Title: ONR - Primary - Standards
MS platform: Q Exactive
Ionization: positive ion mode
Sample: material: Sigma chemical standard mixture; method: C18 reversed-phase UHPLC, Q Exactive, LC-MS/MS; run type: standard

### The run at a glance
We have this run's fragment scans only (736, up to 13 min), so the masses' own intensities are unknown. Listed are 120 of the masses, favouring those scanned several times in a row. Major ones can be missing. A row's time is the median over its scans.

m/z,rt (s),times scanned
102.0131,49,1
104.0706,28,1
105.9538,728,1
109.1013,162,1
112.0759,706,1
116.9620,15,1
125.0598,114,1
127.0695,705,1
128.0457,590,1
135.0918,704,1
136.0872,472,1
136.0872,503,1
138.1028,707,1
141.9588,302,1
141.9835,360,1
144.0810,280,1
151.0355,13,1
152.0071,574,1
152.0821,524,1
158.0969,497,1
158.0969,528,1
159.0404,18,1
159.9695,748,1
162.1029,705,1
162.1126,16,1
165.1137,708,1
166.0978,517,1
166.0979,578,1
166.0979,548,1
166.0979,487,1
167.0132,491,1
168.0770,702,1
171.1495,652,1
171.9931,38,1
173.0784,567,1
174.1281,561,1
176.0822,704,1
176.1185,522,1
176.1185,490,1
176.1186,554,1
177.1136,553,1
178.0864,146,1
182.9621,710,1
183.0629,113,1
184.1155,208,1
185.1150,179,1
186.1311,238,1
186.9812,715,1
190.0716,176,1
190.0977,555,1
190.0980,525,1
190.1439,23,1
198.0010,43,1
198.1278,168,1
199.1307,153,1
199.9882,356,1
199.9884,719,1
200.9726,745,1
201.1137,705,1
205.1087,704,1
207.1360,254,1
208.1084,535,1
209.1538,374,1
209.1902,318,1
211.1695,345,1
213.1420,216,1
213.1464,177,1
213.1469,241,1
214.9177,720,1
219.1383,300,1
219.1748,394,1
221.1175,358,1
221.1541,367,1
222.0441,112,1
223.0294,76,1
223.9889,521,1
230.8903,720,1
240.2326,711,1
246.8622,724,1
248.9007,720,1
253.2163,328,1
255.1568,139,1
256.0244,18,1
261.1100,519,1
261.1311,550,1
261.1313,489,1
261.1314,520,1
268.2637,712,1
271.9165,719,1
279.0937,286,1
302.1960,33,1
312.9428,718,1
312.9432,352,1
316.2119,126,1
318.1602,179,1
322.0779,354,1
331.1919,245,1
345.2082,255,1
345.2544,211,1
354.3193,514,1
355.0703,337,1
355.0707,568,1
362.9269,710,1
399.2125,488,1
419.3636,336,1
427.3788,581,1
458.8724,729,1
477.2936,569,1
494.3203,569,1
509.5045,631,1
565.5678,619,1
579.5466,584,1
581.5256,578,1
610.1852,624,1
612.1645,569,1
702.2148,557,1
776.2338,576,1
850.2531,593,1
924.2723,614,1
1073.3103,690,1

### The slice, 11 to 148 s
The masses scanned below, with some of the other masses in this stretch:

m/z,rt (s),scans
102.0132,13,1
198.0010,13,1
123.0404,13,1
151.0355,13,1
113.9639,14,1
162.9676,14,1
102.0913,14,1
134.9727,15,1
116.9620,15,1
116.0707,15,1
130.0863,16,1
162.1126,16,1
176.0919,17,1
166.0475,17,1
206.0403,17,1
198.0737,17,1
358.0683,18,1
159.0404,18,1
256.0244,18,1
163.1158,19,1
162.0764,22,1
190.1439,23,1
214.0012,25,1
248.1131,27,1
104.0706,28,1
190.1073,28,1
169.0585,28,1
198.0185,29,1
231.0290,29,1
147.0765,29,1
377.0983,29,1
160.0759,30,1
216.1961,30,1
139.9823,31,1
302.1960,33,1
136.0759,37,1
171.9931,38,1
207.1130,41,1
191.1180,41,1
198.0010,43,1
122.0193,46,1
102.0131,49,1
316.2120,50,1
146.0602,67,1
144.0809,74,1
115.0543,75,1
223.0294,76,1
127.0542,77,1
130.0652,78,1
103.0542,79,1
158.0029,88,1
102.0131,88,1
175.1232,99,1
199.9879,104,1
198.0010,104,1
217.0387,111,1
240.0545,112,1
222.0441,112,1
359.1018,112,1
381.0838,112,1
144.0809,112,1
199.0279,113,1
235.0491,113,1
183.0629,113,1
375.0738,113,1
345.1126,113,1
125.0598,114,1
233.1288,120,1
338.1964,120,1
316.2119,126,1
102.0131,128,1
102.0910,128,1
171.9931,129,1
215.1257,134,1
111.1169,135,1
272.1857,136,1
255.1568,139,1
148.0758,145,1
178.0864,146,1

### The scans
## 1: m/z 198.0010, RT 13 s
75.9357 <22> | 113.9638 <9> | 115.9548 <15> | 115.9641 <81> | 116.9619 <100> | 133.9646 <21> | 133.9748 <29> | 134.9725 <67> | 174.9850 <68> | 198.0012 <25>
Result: Reads as inorganic or metal-containing ion.

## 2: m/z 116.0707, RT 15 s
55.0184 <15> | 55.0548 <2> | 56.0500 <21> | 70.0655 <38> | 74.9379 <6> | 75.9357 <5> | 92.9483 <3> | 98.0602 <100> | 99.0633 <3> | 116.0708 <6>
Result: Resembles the [M+H]+ spectrum of 5-aminolevulinic acid (NCC(=O)CCC(=O)O, m/z 132.0655); the precursor differs by -O. Formula C5H9NO2, [M+H]+. The scaffold is a hypothesis.
Peak formulas, by exact mass: 55.0184 C3H3O+ (loss of C2H7NO) | 55.0548 C4H7+ (loss of CH3NO2) | 56.0500 C3H6N+ (loss of C2H4O2) | 70.0655 C4H8N+ (loss of CH2O2) | 98.0602 C5H8NO+ (loss of H2O) | 116.0708 C5H10NO2+ precursor

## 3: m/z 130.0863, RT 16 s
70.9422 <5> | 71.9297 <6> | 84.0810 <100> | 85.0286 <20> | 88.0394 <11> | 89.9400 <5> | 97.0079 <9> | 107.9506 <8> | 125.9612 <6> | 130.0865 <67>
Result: Ion C6H12NO2+, likely [M+H]+ of C6H11NO2; structure open. Likely class: Carboxylic acids and derivatives.
Chance of each structure for C6H11NO2 [M+H]+: Pipecolic acid, O=C(O)C1CCCCN1: 23% | N-Methyl-L-proline, CN1CCCC1C(=O)O: 4% | something else: 73%
Peak formulas, by exact mass: 84.0810 C5H10N+ (loss of CH2O2) | 85.0286 C4H5O2+ (loss of C2H7N) | 88.0394 C3H6NO2+ (loss of C3H6) | 130.0865 C6H12NO2+ precursor

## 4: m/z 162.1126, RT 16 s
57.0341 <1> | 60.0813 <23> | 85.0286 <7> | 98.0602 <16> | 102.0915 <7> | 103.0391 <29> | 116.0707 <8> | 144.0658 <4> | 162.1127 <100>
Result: Composition C7H16NO3+; not identified further.
Peak formulas, by exact mass: 60.0813 C3H10N+ | 85.0286 C4H5O2+ | 98.0602 C5H8NO+ | 102.0915 C5H12NO+ (loss of C2H4O2) | 103.0391 C4H7O3+ (loss of C3H9N) | 116.0707 C5H10NO2+ (loss of C2H6O) | 162.1127 C7H16NO3+ precursor

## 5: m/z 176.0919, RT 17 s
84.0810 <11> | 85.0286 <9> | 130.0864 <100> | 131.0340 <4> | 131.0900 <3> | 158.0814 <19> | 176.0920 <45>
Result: Ion C7H14NO4+, likely [M+H]+ of C7H13NO4; structure open. Likely class: Carboxylic acids and derivatives.
Chance of each structure for C7H13NO4 [M+H]+: 2-(dimethylamino)pentanedioic acid, CN(C)C(CCC(=O)O)C(=O)O: 19% | 2-(ethylamino)pentanedioic acid, CCNC(CCC(=O)O)C(=O)O: 3% | something else: 78%
Peak formulas, by exact mass: 84.0810 C5H10N+ (loss of C2H4O4) | 85.0286 C4H5O2+ (loss of C3H9NO2) | 130.0864 C6H12NO2+ (loss of CH2O2) | 131.0340 C5H7O4+ (loss of C2H7N) | 158.0814 C7H12NO3+ (loss of H2O) | 176.0920 C7H14NO4+ precursor

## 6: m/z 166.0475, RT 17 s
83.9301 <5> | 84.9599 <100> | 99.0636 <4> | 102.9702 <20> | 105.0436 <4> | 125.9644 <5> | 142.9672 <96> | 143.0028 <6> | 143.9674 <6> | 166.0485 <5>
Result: Best ion formula, uncertain: C6H9NNaO3+. This ion alone may not settle the call. Much of the strong signal is not assigned to this ion.

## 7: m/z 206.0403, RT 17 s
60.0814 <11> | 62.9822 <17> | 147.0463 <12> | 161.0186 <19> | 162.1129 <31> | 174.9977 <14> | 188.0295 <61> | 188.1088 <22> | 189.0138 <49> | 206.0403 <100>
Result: Losses from the precursor: NH3 to 189.0138, H2O to 188.0295, CH5N to 174.9977, CH3NO to 161.0186.

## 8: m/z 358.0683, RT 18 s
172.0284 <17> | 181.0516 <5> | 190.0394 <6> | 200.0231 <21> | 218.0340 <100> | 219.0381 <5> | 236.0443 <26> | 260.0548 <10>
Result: Candidate ion formulas, none certain: C11H17N3NaO7S+, score 0.16.

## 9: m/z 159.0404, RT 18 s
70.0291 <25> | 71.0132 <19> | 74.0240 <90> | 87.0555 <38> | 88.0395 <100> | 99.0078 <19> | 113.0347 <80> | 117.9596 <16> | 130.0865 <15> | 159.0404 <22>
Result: Level 2: Dihydroorotic acid | C5H6N2O4 | [M+H]+ | O=C1CC(C(=O)O)NC(=O)N1. Class: Organic acids and derivatives / Carboxylic acids and derivatives.
Peak formulas, by exact mass: 70.0291 C3H4NO+ (loss of C2H3NO3) | 71.0132 C3H3O2+ (loss of C2H4N2O2) | 74.0240 C2H4NO2+ (loss of C3H3NO2) | 87.0555 C3H7N2O+ (loss of C2O3) | 88.0395 C3H6NO2+ (loss of C2HNO2) | 99.0078 C4H3O3+ (loss of CH4N2O) | 113.0347 C4H5N2O2+ (loss of CH2O2) | 159.0404 C5H7N2O4+ precursor

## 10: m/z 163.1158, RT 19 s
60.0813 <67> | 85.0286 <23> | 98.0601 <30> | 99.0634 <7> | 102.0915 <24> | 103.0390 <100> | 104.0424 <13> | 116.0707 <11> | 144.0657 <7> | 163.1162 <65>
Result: Composition C7H16NO3+; not identified further. What was isolated is the M+1 isotope of that ion.

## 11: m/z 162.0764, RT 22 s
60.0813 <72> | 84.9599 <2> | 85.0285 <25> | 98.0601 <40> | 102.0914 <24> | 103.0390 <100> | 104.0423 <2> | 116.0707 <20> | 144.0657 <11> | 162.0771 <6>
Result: Composition C6H12NO4+; not identified further.
Chance of each structure for C6H11NO4 [M+H]+: 3-aminoadipic acid, NC(CCC(=O)O)CC(=O)O: 5% | Aminoadipate, NC(CCCC(=O)O)C(=O)O: 4% | 6-amino-4-hydroxy-6-oxohexanoic acid, NC(=O)CC(O)CCC(=O)O: 4% | something else: 87%
Peak formulas, by exact mass: 60.0813 C3H10N+ | 85.0285 C4H5O2+ (loss of C2H7NO2) | 98.0601 C5H8NO+ (loss of CH2O2 + H2O) | 103.0390 C4H7O3+ (loss of C2H5NO) | 116.0707 C5H10NO2+ (loss of CH2O2) | 144.0657 C6H10NO3+ (loss of H2O) | 162.0771 C6H12NO4+ precursor

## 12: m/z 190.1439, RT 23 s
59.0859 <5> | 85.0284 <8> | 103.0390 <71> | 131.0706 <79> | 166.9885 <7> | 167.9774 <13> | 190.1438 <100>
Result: Likely [(2R)-4-ethoxy-2-hydroxy-4-oxobutyl]-trimethylazanium, CCOC(=O)CC(O)C[N+](C)(C)C (C9H20NO3, [M]+).
Chance of each structure for C9H20NO3 [M]+: [(2R)-4-ethoxy-2-hydroxy-4-oxobutyl]-trimethylazanium, CCOC(=O)CC(O)C[N+](C)(C)C: 70% | something else: 30%
Peak formulas, by exact mass: 59.0859 C4H11+ | 85.0284 C4H5O2+ acylcarnitine marker | 103.0390 C4H7O3+ (loss of C5H13N) | 131.0706 C6H11O3+ (*CC(O)CC(=O)OCC) | 190.1438 C9H20NO3+ precursor

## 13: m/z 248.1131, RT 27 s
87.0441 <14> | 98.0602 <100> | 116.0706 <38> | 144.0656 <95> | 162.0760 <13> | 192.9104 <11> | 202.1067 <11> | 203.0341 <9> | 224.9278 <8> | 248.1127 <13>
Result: Ion C10H18NO6+, likely [M+H]+ of C10H17NO6; structure open. Likely class: Carboxylic acids and derivatives.
Chance of each structure for C10H17NO6 [M+H]+: O=C(O)CCCC(NC(=O)CCCO)C(=O)O (in silico): 13% | 2-(3-methoxypropanoylamino)hexanedioic acid, COCCC(=O)NC(CCCC(=O)O)C(=O)O: 6% | 2-[(2-ethoxyacetyl)amino]hexanedioic acid, CCOCC(=O)NC(CCCC(=O)O)C(=O)O: 4% | something else: 77%
Peak formulas, by exact mass: 87.0441 C4H7O2+ | 98.0602 C5H8NO+ | 116.0706 C5H10NO2+ | 144.0656 C6H10NO3+ | 162.0760 C6H12NO4+ (loss of C4H6O2) | 202.1067 C9H16NO4+ (loss of CH2O2) | 248.1127 C10H18NO6+ precursor

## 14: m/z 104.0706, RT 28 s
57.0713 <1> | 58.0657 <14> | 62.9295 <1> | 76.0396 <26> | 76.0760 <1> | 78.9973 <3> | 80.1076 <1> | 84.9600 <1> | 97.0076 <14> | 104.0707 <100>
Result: Ion C4H10NO2+, likely [M+H]+ of C4H9NO2; structure open.
Chance of each structure for C4H9NO2 [M+H]+: N-Ethylglycine, CCNCC(=O)O: 18% | ethyl 2-aminoacetate, CCOC(=O)CN: 5% | something else: 77%
Peak formulas, by exact mass: 58.0657 C3H8N+ (loss of CH2O2) | 76.0396 C2H6NO2+ (loss of C2H4) | 104.0707 C4H10NO2+ precursor

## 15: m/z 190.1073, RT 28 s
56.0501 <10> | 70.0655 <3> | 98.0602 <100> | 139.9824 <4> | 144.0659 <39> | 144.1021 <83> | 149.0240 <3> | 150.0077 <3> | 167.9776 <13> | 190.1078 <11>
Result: Composition C8H16NO4+; not identified further. Likely class: Carboxylic acids and derivatives.
Peak formulas, by exact mass: 56.0501 C3H6N+ | 98.0602 C5H8NO+ (loss of C3H8O3) | 144.0659 C6H10NO3+ (loss of C2H6O) | 144.1021 C7H14NO2+ (loss of CH2O2) | 190.1078 C8H16NO4+ precursor

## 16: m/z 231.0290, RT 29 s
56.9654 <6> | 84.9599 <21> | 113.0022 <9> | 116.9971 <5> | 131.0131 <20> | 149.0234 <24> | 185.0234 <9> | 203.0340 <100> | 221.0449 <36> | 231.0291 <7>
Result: Best ion formula, uncertain: C12H7O5+.
Peak formulas, by exact mass: 149.0234 C8H5O3+ (loss of C4H2O2) | 203.0340 C11H7O4+ (loss of CO) | 231.0291 C12H7O5+ precursor

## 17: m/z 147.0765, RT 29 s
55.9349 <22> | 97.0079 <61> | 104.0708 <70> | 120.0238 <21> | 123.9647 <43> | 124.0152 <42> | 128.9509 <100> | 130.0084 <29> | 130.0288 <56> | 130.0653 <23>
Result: Losses from the precursor: HNCO to 104.0708.

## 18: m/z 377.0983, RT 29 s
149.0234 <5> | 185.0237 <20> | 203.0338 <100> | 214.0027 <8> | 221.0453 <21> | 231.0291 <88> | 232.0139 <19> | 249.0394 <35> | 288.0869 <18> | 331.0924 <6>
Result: Best ion formula, uncertain: C17H17N2O8+.
Chance of each structure for C17H16N2O8 [M+H]+: NC(=O)CCC(NC(=O)c1cc(=O)c(O)c2c(O)c(O)ccc2c1)C(=O)O (in silico): 12% | something else: 88%
Peak formulas, by exact mass: 149.0234 C8H5O3+ | 203.0338 C11H7O4+ | 221.0453 C11H9O5+ | 231.0291 C12H7O5+ | 249.0394 C12H9O6+ | 288.0869 C15H14NO5+ (loss of C2H3NO3) | 331.0924 C16H15N2O6+ (loss of CH2O2)

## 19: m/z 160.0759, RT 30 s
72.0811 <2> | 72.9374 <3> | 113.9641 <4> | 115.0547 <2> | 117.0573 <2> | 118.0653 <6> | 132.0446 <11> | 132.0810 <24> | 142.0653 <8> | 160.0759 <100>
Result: Composition C10H10NO+; not identified further.
Peak formulas, by exact mass: 115.0547 C9H7+ (loss of CH3NO) | 118.0653 C8H8N+ (loss of C2H2O) | 132.0446 C8H6NO+ (loss of C2H4) | 132.0810 C9H10N+ (loss of CO) | 142.0653 C10H8N+ (loss of H2O) | 160.0759 C10H10NO+ precursor

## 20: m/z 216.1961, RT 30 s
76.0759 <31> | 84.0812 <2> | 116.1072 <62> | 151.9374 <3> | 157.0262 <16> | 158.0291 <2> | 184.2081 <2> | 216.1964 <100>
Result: Ion C12H26NO2+, likely [M+H]+ of C12H25NO2; structure open.
Chance of each structure for C12H25NO2 [M+H]+: 1-(2-hydroxypropyl)-2,2,6,6-tetramethylpiperidin-4-ol, CC(O)CN1C(C)(C)CC(O)CC1(C)C: 46% | 1-(2-methoxyethyl)-2,2,6,6-tetramethylpiperidin-4-ol, COCCN1C(C)(C)CC(O)CC1(C)C: 4% | 1-(3-hydroxypropyl)-2,2,6,6-tetramethylpiperidin-4-ol, CC1(C)CC(O)CC(C)(C)N1CCCO (in silico): 4% | 2,2,6,6-tetramethyl-1-propan-2-yloxypiperidin-4-ol, CC(C)ON1C(C)(C)CC(O)CC1(C)C: 3% | something else: 43%
Peak formulas, by exact mass: 76.0759 C3H10NO+ | 116.1072 C6H14NO+ | 216.1964 C12H26NO2+ precursor

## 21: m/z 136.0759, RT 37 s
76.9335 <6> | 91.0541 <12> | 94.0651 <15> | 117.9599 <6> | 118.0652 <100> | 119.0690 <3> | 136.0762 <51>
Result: Composition C8H10NO+; not identified further.
Peak formulas, by exact mass: 91.0541 C7H7+ (loss of CH3NO) | 94.0651 C6H8N+ (loss of C2H2O) | 118.0652 C8H8N+ (loss of H2O) | 136.0762 C8H10NO+ precursor

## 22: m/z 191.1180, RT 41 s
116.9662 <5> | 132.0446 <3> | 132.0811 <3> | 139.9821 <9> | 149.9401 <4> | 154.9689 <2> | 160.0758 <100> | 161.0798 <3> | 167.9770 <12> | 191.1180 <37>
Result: Ion C11H15N2O+, likely [M+H]+ of C11H14N2O; structure open.
Chance of each structure for C11H14N2O [M+H]+: N-Methylserotonin, CNCCc1c[nH]c2ccc(O)cc12: 17% | 3-(1,3-benzoxazol-2-yl)-N-methylpropan-1-amine, CNCCCc1nc2ccccc2o1: 8% | 2-HO-NMT, CNCCC1C(=O)Nc2ccccc21: 8% | something else: 67%
Peak formulas, by exact mass: 160.0758 C10H10NO+ (loss of CH5N) | 191.1180 C11H15N2O+ precursor

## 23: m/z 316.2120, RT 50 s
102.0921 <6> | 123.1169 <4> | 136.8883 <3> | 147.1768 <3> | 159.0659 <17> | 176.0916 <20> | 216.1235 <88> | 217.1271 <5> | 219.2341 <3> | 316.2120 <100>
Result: Tentatively COC(=O)CCC(=O)OCCN1C(C)(C)CC(O)CC1(C)C or a related isomer (C16H29NO5, [M+H]+).
Chance of each structure for C16H29NO5 [M+H]+: COC(=O)CCC(=O)OCCN1C(C)(C)CC(O)CC1(C)C: 37% | C=C(CC(=O)OC)OOCCN1C(C)(C)CC(O)CC1(C)C: 6% | COC(=O)CCC(=O)OCCN1C(C)(C)CCC(O)C1(C)C: 3% | something else: 54%
Peak formulas, by exact mass: 102.0921 C5H12NO+ | 123.1169 C9H15+ | 159.0659 C7H11O4+ | 176.0916 C7H14NO4+ | 216.1235 C10H18NO4+ | 316.2120 C16H30NO5+ precursor

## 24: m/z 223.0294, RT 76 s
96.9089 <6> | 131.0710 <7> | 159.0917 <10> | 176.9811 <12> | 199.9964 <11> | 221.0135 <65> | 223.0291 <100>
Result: Not annotated.

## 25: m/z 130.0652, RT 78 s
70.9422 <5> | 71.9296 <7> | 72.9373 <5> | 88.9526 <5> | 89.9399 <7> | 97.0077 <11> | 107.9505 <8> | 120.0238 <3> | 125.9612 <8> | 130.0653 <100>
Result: Best ion formula, uncertain: C9H8N+.

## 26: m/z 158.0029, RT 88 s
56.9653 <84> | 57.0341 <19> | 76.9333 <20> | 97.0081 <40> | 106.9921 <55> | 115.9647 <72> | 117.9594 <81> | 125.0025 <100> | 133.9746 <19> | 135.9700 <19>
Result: No confident match or formula.

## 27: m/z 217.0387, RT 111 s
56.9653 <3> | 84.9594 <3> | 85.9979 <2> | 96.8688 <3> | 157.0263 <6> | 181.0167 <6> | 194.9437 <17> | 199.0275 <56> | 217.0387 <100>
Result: Losses from the precursor: H2O to 199.0275, 2 H2O to 181.0167.

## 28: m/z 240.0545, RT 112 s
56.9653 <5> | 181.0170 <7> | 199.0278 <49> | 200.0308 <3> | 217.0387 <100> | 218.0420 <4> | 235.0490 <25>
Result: Reads as metal adduct ion.

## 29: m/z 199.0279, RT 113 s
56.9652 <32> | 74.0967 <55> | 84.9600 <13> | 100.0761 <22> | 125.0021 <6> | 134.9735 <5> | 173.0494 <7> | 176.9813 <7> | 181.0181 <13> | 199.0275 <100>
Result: Losses from the precursor: H2O to 181.0181.

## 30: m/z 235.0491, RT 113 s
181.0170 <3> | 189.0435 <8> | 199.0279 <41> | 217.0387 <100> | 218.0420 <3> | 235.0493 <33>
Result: Reads as metal adduct ion.

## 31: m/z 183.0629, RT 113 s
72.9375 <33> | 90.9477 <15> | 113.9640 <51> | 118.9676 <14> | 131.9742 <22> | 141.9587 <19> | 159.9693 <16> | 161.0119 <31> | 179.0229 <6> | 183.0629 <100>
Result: Best ion formula, uncertain: C7H12NaO4+. Much of the strong signal is not assigned to this ion.

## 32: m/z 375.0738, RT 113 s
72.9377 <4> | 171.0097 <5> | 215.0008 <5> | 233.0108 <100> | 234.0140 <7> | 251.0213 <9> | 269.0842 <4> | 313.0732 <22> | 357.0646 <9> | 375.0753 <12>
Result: Candidate ion formulas, none certain: C14H16N4NaO5S+, score 0.10.

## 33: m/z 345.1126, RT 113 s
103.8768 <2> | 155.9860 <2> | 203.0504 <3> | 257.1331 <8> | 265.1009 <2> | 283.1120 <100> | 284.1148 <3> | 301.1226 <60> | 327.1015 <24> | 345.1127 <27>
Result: Best ion formula, uncertain: C22H17O4+.
Peak formulas, by exact mass: 257.1331 C20H17+ (loss of C2O4) | 283.1120 C21H15O+ (loss of CH2O3) | 301.1226 C21H17O2+ (loss of CO2) | 327.1015 C22H15O3+ (loss of H2O) | 345.1127 C22H17O4+ precursor

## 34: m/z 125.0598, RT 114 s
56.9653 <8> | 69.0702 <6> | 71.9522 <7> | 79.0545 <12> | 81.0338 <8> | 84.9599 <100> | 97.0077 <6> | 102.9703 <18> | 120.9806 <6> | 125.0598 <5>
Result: Best ion formula, uncertain: C7H9O2+. This spectrum alone may not be enough to confirm it. Much of the strong signal is not assigned to this ion.

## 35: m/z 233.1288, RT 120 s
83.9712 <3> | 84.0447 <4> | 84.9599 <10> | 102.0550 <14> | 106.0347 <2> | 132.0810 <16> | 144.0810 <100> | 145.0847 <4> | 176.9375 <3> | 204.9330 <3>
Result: Ion C13H17N2O2+, likely [M+H]+ of C13H16N2O2; structure open. Likely class: Indoles and derivatives.
Peak formulas, by exact mass: 84.0447 C4H6NO+ | 102.0550 C4H8NO2+ | 132.0810 C9H10N+ | 144.0810 C10H10N+ (loss of C3H7NO2)

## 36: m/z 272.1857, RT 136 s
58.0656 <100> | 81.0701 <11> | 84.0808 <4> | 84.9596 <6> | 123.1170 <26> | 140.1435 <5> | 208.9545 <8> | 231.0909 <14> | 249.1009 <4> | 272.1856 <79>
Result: Ion C14H26NO4+, likely [M+H]+ of C14H25NO4; structure open. Likely class: Fatty Acyls.
Chance of each structure for C14H25NO4 [M+H]+: CC1(C)CC(OC(=O)CCCC(=O)O)CC(C)(C)N1: 43% | COC(=O)CCC(=O)OC1CC(C)(C)NC(C)(C)C1: 24% | CC(CC(=O)OC1CC(C)(C)NC(C)(C)C1)C(=O)O: 10% | something else: 23%
Peak formulas, by exact mass: 58.0656 C3H8N+ | 81.0701 C6H9+ | 123.1170 C9H15+ | 140.1435 C9H18N+ | 272.1856 C14H26NO4+ precursor

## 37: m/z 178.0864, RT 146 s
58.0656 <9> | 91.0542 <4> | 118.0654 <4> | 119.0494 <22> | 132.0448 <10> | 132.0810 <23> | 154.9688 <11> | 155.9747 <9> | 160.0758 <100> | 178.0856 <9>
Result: Composition C10H12NO2+; not identified further.
Chance of each structure for C10H11NO2 [M+H]+: 5-Hydroxytryptophol, OCCc1c[nH]c2ccc(O)cc12: 11% | 2-(1H-indol-3-yl)ethane-1,1-diol, OC(O)Cc1c[nH]c2ccccc12: 4% | something else: 85%
Peak formulas, by exact mass: 58.0656 C3H8N+ | 119.0494 C8H7O+ (loss of C2H5NO) | 132.0448 C8H6NO+ (loss of C2H6O) | 132.0810 C9H10N+ (loss of CH2O2) | 160.0758 C10H10NO+ (loss of H2O) | 178.0856 C10H12NO2+ precursor

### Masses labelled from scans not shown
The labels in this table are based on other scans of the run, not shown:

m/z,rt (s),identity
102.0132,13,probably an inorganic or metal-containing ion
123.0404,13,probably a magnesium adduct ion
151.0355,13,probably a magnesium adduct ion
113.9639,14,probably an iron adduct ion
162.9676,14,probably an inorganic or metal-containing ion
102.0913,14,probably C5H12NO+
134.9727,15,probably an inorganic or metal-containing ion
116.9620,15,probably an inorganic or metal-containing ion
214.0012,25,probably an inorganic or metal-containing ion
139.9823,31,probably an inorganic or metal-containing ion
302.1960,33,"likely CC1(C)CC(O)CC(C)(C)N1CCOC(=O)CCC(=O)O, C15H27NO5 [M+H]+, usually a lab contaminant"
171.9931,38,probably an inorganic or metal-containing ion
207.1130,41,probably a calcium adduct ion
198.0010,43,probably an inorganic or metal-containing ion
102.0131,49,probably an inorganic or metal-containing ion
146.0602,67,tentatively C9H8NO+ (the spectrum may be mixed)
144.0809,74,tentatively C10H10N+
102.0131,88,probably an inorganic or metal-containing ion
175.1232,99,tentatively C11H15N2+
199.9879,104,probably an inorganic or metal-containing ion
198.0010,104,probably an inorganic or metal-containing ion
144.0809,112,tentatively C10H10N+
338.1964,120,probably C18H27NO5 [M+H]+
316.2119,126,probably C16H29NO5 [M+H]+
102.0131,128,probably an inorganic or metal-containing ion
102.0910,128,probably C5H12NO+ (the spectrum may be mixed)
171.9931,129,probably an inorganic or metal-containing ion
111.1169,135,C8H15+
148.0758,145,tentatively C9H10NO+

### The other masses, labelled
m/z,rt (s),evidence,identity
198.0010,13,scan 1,probably an inorganic or metal-containing ion
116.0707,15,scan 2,probably C5H9NO2 [M+H]+
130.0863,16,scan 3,probably C6H11NO2 [M+H]+
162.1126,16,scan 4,C7H16NO3+
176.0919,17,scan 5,probably C7H13NO4 [M+H]+
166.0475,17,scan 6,tentatively C6H9NNaO3+ (the spectrum may be mixed)
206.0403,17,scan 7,unknown
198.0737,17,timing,probably [M+Na]+ of the molecule that gives 176.0919 (C7H13NO4)
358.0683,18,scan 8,unknown
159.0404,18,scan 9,"putatively Dihydroorotic acid, C5H6N2O4 [M+H]+"
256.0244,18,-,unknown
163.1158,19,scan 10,perhaps an isotope peak of C7H16NO3+
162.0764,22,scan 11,C6H12NO4+
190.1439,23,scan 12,"likely [(2R)-4-ethoxy-2-hydroxy-4-oxobutyl]-trimethylazanium, C9H20NO3 [M]+"
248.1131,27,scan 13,probably C10H17NO6 [M+H]+
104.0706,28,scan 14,probably C4H9NO2 [M+H]+
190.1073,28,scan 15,C8H16NO4+
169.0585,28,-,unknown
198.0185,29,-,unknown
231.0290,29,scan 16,tentatively C12H7O5+
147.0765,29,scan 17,unknown
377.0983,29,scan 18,tentatively C17H17N2O8+
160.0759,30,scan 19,C10H10NO+
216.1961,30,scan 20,probably C12H25NO2 [M+H]+
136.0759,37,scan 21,C8H10NO+
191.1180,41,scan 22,probably C11H14N2O [M+H]+
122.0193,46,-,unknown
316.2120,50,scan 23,"tentatively COC(=O)CCC(=O)OCCN1C(C)(C)CC(O)CC1(C)C or an isomer, C16H29NO5 [M+H]+, usually a lab contaminant"
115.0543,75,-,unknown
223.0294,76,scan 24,unknown
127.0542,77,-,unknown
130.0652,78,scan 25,tentatively C9H8N+
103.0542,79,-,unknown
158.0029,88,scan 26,unknown
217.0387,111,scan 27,unknown
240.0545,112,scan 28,probably a metal adduct ion
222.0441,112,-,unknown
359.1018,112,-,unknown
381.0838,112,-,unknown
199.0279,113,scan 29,unknown
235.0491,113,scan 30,probably a metal adduct ion
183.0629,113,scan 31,tentatively C7H12NaO4+ (the spectrum may be mixed)
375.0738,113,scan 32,unknown
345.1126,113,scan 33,tentatively C22H17O4+
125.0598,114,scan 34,tentatively C7H9O2+ (the spectrum may be mixed)
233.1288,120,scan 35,probably C13H16N2O2 [M+H]+
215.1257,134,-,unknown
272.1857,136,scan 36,probably C14H25NO4 [M+H]+
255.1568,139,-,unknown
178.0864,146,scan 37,C10H12NO2+

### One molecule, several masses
- At 17 s, 2 masses probably come from one molecule, C7H13NO4: 176.0919 [M+H]+ and 198.0737 [M+Na]+.